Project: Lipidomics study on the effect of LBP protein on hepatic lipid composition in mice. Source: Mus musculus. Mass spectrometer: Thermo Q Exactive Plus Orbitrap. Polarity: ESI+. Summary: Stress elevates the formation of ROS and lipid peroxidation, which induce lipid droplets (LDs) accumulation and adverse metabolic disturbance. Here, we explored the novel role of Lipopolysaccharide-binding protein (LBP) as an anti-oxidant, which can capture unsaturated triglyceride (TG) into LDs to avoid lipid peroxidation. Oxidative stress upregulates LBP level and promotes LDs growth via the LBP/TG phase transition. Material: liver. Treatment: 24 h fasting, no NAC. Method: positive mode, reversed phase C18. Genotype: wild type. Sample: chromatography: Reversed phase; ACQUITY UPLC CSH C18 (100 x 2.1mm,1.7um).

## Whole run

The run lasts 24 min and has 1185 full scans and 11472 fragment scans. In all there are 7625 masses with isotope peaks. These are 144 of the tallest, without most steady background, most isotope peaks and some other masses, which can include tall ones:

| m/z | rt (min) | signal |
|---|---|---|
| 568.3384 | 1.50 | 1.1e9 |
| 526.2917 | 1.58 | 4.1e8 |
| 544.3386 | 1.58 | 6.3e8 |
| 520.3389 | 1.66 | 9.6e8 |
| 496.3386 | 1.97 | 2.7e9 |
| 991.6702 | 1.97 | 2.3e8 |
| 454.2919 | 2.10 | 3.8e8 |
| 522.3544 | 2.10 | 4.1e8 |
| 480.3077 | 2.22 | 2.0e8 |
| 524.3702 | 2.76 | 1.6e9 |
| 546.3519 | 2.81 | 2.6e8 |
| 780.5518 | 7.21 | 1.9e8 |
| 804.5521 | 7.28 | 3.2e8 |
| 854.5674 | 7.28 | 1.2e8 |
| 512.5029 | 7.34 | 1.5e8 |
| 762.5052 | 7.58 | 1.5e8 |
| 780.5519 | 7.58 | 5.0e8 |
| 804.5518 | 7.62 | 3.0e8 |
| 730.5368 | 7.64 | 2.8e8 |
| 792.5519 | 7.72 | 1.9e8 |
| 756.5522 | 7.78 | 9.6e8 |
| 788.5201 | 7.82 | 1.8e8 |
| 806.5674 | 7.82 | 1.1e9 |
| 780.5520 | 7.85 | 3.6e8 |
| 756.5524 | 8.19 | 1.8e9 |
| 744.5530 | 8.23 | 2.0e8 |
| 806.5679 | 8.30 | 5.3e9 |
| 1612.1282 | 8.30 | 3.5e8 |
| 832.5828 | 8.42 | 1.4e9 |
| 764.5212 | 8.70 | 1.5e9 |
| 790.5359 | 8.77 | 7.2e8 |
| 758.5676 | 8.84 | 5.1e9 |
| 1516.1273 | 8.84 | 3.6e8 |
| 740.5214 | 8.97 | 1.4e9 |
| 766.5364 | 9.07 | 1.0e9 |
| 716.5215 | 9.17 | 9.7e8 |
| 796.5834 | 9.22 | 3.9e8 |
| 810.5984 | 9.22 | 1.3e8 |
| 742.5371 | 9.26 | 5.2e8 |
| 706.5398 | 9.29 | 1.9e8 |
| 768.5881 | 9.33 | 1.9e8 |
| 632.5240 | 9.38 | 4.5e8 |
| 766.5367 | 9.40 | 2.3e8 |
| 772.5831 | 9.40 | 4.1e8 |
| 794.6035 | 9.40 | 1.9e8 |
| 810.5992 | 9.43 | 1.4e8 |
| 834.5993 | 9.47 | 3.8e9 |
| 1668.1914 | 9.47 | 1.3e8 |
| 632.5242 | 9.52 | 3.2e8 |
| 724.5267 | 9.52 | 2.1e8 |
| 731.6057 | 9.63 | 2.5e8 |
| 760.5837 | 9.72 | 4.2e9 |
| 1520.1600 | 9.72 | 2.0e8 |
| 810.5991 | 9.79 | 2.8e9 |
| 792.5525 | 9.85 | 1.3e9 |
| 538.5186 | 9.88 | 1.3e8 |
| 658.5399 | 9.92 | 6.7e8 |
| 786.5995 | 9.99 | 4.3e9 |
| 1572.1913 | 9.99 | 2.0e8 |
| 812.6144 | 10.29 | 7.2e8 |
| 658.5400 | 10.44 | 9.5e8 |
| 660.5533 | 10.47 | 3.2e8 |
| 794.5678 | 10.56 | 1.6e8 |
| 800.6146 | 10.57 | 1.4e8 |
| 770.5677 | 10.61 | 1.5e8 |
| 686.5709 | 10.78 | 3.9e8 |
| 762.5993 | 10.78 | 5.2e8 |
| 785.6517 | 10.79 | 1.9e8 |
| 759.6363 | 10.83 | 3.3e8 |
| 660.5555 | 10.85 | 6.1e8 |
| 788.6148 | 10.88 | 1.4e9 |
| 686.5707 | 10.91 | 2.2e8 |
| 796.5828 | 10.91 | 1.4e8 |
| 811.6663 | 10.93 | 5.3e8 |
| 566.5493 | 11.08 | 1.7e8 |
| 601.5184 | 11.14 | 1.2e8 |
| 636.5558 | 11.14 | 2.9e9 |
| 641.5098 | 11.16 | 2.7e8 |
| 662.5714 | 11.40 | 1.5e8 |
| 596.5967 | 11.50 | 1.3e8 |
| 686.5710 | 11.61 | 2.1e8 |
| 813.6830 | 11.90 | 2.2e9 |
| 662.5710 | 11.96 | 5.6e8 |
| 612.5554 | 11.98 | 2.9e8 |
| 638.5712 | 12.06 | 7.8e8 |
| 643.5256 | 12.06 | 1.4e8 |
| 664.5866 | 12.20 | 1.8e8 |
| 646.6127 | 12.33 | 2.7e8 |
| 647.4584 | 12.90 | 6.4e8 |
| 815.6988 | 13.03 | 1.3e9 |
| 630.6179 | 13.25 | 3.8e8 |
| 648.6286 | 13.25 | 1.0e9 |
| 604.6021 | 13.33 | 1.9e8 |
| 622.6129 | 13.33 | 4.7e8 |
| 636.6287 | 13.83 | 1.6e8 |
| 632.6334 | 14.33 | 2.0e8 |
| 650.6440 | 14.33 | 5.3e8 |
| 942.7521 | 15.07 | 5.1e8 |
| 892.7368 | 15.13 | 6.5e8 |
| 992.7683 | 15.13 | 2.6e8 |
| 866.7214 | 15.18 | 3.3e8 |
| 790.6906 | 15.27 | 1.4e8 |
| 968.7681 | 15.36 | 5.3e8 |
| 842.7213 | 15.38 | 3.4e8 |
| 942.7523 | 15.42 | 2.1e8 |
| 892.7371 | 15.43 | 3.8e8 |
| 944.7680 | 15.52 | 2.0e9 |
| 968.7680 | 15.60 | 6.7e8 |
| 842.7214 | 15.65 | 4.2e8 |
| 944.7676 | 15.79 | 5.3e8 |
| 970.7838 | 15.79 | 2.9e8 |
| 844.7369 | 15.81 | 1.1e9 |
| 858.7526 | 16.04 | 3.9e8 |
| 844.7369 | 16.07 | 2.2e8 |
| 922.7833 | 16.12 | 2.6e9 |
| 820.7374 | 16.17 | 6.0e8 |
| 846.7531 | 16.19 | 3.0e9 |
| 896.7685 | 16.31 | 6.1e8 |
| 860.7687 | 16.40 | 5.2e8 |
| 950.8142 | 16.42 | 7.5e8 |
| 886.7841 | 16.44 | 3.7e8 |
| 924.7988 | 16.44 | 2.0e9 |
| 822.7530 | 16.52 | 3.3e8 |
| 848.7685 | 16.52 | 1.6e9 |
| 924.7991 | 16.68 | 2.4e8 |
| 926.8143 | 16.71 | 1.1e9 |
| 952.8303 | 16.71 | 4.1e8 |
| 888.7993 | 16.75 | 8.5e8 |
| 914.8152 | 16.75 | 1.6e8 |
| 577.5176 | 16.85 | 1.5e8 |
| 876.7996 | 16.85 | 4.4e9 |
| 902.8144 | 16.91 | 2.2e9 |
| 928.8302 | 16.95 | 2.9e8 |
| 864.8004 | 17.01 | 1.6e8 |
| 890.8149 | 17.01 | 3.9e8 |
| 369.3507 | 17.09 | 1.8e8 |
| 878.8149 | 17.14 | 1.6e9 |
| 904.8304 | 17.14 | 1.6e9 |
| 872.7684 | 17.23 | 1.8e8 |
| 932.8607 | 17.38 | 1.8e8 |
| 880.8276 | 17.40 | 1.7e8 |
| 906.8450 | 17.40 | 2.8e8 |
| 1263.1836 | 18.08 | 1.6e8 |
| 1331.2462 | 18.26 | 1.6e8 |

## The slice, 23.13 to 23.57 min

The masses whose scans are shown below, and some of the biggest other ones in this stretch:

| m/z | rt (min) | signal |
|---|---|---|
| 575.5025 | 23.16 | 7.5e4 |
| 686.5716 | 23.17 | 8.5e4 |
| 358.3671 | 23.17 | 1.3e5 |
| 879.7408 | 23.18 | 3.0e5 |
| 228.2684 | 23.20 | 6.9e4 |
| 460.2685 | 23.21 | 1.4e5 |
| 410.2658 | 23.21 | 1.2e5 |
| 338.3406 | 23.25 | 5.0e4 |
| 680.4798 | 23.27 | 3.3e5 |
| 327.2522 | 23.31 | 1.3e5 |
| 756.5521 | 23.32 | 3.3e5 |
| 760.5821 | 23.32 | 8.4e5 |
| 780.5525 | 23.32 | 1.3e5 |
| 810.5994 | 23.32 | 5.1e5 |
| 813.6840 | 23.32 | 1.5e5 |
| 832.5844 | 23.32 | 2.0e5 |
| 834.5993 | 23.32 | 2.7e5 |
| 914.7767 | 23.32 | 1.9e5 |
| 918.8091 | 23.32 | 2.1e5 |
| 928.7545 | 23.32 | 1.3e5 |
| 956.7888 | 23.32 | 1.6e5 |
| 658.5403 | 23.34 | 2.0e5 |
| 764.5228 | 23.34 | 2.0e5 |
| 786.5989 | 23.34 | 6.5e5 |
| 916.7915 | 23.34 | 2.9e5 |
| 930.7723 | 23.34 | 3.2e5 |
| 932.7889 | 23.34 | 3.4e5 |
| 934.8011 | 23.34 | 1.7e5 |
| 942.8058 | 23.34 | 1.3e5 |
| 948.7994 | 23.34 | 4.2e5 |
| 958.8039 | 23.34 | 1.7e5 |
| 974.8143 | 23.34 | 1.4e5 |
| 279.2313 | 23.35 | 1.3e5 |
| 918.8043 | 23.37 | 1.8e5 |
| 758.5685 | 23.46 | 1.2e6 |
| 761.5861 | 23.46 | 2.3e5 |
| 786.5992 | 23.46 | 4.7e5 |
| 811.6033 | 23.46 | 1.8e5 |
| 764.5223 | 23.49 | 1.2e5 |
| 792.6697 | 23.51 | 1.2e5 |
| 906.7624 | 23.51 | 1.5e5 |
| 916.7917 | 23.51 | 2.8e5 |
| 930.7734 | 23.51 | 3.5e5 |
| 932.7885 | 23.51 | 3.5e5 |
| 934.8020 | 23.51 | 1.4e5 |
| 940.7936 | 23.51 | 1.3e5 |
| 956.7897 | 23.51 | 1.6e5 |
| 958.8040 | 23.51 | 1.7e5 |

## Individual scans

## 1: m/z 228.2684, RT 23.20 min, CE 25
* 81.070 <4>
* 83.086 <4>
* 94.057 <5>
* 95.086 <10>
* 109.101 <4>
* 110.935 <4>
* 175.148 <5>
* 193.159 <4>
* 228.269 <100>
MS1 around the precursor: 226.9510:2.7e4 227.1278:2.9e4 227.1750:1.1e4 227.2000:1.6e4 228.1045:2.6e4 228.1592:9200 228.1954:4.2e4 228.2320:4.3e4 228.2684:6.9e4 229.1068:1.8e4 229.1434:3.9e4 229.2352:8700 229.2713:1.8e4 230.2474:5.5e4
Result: Ion formula probably C15H34N+. The spectrum may be mixed.

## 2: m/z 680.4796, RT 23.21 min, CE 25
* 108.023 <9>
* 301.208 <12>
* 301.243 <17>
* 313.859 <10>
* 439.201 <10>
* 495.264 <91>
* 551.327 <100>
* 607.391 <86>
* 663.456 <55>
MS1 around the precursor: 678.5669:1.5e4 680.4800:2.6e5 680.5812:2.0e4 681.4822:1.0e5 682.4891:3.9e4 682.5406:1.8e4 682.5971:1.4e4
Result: Losses from the precursor: NH3 to 663.456. Likely Tris(2,4-di-tert-butylphenyl)phosphate, CC(C)(C)c1ccc(OP(=O)(Oc2ccc(C(C)(C)C)cc2C(C)(C)C)Oc2ccc(C(C)(C)C)cc2C(C)(C)C)c(C(C)(C)C)c1 or a close isomer (C42H63O4P, [M+NH4]+).
Ranked candidates for C42H63O4P [M+NH4]+: Tris(2,4-di-tert-butylphenyl)phosphate, CC(C)(C)c1ccc(OP(=O)(Oc2ccc(C(C)(C)C)cc2C(C)(C)C)Oc2ccc(C(C)(C)C)cc2C(C)(C)C)c(C(C)(C)C)c1, p=0.36; tris(3,5-ditert-butylphenyl) phosphate, CC(C)(C)c1cc(OP(=O)(Oc2cc(C(C)(C)C)cc(C(C)(C)C)c2)Oc2cc(C(C)(C)C)cc(C(C)(C)C)c2)cc(C(C)(C)C)c1, p=0.04; other, p=0.60

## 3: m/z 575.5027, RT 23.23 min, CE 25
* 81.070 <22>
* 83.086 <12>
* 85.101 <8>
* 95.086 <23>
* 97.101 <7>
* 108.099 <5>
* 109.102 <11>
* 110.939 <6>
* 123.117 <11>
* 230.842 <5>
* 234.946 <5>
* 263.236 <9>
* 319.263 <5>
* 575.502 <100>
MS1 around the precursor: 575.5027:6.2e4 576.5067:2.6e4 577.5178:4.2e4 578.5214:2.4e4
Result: Ion formula probably C37H67O4+. Likely class: Glycerolipids.

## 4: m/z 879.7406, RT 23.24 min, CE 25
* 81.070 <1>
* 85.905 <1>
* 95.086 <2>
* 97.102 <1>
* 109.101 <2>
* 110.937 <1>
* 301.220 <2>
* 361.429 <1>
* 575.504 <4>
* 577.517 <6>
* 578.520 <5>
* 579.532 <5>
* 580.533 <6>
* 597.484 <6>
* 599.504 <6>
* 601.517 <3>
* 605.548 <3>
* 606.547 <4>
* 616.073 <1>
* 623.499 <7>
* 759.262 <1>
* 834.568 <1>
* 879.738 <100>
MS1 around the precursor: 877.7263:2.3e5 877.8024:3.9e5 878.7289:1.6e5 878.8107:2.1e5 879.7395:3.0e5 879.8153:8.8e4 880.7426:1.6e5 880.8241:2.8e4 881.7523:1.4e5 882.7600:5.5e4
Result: Fragments with one fitting formula: 109.101 C8H13+, 97.102 C7H13+, 95.086 C7H11+, 81.070 C6H9+.

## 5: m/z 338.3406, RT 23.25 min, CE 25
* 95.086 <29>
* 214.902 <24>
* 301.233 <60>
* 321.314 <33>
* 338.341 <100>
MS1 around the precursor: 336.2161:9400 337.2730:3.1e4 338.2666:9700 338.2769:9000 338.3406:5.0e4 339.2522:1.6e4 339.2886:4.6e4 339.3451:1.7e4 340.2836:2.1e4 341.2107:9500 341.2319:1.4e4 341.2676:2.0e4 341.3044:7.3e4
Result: Ion formula probably C22H44NO+.

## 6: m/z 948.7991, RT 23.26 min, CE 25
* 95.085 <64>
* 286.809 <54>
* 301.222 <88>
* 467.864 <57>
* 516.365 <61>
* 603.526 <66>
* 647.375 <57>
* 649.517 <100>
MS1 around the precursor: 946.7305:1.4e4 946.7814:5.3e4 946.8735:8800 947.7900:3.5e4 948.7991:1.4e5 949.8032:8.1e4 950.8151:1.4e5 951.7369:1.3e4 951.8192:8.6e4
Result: Ion formula probably C59H107NNaO6+. Another ion of the same compound would help confirm this.

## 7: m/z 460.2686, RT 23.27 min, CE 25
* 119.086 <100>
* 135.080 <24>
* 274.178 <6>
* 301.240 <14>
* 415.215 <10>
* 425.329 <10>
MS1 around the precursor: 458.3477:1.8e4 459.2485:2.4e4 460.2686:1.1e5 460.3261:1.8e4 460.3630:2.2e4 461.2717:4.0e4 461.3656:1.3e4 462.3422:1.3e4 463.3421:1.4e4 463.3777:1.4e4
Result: Fragments with one fitting formula: 119.086 C9H11+. Formula candidates: C26H38NO6+, score 0.66.

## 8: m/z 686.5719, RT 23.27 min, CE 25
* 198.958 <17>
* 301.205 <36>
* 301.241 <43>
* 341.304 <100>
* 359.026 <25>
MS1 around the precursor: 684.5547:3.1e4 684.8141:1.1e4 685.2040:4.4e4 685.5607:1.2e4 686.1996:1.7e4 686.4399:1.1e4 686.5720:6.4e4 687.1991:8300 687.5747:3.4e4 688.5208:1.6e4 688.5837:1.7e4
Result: Ion formula probably C43H76NO5+. A better scan would help confirm this.

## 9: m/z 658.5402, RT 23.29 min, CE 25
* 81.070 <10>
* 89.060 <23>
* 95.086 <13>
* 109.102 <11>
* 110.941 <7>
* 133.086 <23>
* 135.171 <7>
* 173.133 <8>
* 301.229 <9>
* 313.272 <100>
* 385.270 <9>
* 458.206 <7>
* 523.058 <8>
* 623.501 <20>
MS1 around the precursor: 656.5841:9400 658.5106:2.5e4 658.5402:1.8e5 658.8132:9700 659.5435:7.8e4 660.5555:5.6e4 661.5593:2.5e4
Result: The ion is C41H72NO5+. A better scan would help confirm this.

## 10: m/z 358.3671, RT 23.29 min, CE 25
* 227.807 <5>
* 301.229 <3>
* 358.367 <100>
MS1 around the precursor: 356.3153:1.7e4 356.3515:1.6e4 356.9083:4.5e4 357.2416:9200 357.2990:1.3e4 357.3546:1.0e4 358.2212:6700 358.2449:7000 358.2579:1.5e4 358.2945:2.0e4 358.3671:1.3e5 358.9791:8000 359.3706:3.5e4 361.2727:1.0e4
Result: Ion formula probably C22H48NO2+. A better scan would help confirm this.

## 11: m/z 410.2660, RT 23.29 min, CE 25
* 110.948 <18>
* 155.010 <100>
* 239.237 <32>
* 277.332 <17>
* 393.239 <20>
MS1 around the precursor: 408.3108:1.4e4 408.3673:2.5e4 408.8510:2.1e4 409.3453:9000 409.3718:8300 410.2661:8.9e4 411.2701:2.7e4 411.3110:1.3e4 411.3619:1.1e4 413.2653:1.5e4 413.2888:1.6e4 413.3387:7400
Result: Ion formula probably C19H41NO6P+. A better scan would help confirm this.

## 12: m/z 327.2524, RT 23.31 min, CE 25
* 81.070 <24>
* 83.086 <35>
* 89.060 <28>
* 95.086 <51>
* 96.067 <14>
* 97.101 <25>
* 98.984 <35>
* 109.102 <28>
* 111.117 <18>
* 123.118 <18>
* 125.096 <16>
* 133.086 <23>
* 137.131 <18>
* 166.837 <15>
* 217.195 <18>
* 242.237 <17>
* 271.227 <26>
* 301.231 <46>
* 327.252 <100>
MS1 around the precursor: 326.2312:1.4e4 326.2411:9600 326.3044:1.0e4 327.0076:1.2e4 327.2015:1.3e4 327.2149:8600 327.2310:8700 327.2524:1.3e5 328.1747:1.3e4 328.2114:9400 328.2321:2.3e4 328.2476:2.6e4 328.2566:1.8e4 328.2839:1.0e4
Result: Ion formula probably C19H35O4+.

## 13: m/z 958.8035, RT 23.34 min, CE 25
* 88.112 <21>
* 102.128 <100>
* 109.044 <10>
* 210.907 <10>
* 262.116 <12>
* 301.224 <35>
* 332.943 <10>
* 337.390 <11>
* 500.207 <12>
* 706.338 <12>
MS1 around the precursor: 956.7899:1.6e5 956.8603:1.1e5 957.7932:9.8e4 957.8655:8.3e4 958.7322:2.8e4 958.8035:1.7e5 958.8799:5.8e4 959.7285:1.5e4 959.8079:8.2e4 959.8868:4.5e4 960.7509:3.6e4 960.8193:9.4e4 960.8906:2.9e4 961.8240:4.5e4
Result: Fragments with one fitting formula: 102.128 C6H16N+, 88.112 C5H14N+.

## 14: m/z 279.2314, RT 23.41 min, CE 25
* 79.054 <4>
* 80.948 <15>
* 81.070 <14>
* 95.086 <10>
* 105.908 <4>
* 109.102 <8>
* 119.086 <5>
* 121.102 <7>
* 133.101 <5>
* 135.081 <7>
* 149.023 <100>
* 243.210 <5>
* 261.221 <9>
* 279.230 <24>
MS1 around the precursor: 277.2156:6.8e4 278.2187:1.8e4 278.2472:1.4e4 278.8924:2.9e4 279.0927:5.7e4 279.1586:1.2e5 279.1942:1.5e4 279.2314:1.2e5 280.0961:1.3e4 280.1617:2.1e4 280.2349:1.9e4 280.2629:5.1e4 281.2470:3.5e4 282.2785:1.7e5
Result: The ion is C18H31O2+. The spectrum may be mixed.

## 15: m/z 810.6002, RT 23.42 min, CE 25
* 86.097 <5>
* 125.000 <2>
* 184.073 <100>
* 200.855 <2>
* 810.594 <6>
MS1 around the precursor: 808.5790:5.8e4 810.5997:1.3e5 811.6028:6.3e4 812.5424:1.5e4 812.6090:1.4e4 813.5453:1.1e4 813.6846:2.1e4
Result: [M+H]+ of PC 38:4, C46H84NO8P (rule-based lipid annotation).

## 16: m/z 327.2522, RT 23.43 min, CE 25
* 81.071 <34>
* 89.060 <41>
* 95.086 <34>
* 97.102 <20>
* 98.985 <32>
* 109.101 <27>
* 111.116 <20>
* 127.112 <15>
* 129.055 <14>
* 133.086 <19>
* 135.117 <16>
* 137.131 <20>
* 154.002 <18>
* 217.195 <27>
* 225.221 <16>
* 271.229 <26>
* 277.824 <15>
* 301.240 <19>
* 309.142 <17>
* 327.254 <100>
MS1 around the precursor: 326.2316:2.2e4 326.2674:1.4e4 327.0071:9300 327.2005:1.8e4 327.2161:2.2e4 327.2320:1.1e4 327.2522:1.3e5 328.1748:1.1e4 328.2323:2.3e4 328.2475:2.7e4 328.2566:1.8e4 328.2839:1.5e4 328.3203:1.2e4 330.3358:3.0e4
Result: Ion formula probably C19H35O4+.

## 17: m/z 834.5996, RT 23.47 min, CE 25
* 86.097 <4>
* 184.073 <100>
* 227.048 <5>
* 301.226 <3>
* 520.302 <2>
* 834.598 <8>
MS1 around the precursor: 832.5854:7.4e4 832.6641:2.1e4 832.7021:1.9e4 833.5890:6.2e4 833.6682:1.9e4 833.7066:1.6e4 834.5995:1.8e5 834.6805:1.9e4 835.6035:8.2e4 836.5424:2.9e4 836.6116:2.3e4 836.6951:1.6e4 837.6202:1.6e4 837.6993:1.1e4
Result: phosphatidylcholine; PC 40:6; C48H84NO8P; [M+H]+. Sum composition; the individual chains are not resolved.

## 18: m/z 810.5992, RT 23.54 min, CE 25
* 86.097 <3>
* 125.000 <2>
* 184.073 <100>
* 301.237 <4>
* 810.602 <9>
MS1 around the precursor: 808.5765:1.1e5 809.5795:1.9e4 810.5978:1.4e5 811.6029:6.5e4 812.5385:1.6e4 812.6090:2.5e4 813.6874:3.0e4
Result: phosphatidylcholine; PC 38:4; C46H84NO8P; [M+H]+. Only the total of carbons and double bonds is known.

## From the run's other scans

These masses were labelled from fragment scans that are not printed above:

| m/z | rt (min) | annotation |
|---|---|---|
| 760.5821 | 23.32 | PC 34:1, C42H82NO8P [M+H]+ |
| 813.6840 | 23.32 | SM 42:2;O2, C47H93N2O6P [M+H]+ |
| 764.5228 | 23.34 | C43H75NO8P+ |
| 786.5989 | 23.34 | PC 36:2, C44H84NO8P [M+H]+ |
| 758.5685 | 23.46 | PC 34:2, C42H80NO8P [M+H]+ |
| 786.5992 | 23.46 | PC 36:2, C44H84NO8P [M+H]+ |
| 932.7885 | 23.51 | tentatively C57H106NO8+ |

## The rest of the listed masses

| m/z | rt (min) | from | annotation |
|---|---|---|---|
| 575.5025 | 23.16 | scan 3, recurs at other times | tentatively C37H67O4+ (perhaps background, or a peak's tail) |
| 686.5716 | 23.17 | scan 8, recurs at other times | tentatively C43H76NO5+ (perhaps background, or a peak's tail) |
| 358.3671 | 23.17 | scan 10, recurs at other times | tentatively C22H48NO2+ (perhaps background, or a peak's tail) |
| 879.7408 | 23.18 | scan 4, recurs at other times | unassigned (perhaps background, or a peak's tail) |
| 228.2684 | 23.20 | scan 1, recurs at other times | tentatively C15H34N+ (the spectrum may be mixed) (perhaps background, or a peak's tail) |
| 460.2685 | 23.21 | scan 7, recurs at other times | unassigned (perhaps background, or a peak's tail) |
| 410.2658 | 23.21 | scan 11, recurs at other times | tentatively C19H41NO6P+ (perhaps background, or a peak's tail) |
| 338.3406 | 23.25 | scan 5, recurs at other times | tentatively C22H44NO+ (perhaps background, or a peak's tail) |
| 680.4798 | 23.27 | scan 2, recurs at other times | likely Tris(2,4-di-tert-butylphenyl)phosphate or an isomer, C42H63O4P [M+NH4]+, usually a lab contaminant (perhaps background, or a peak's tail) |
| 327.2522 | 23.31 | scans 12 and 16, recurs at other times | tentatively C19H35O4+ (perhaps background, or a peak's tail) |
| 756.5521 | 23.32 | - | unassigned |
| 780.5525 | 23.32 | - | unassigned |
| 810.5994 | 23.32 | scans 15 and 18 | PC 38:4, C46H84NO8P [M+H]+ |
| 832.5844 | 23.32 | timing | probably [M+Na]+ of the molecule that gives 810.5994 (PC 38:4) |
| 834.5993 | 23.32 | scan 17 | PC 40:6, C48H84NO8P [M+H]+ |
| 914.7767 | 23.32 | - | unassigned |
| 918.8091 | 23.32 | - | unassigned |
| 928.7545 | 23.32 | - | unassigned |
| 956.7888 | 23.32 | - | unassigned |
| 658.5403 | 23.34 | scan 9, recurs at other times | probably C41H72NO5+ (perhaps background, or a peak's tail) |
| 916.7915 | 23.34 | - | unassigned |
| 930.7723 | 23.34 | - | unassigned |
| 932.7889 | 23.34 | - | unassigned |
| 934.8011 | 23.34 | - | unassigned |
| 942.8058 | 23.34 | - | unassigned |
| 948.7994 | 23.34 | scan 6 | tentatively C59H107NNaO6+ |
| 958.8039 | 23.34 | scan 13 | unassigned |
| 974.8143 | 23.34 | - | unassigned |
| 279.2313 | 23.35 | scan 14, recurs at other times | probably C18H31O2+ (the spectrum may be mixed) (perhaps background, or a peak's tail) |
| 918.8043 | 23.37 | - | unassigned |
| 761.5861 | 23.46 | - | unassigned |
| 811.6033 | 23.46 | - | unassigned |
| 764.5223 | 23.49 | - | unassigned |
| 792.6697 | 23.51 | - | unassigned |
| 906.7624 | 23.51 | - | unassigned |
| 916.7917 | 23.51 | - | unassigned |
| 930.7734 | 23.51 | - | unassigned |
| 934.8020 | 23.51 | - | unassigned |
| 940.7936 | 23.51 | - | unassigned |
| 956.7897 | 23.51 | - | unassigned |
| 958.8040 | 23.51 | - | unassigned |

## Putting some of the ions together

- At 23.32 min, 2 masses probably come from one molecule, PC 38:4 (C46H84NO8P): 810.5994 [M+H]+ and 832.5844 [M+Na]+.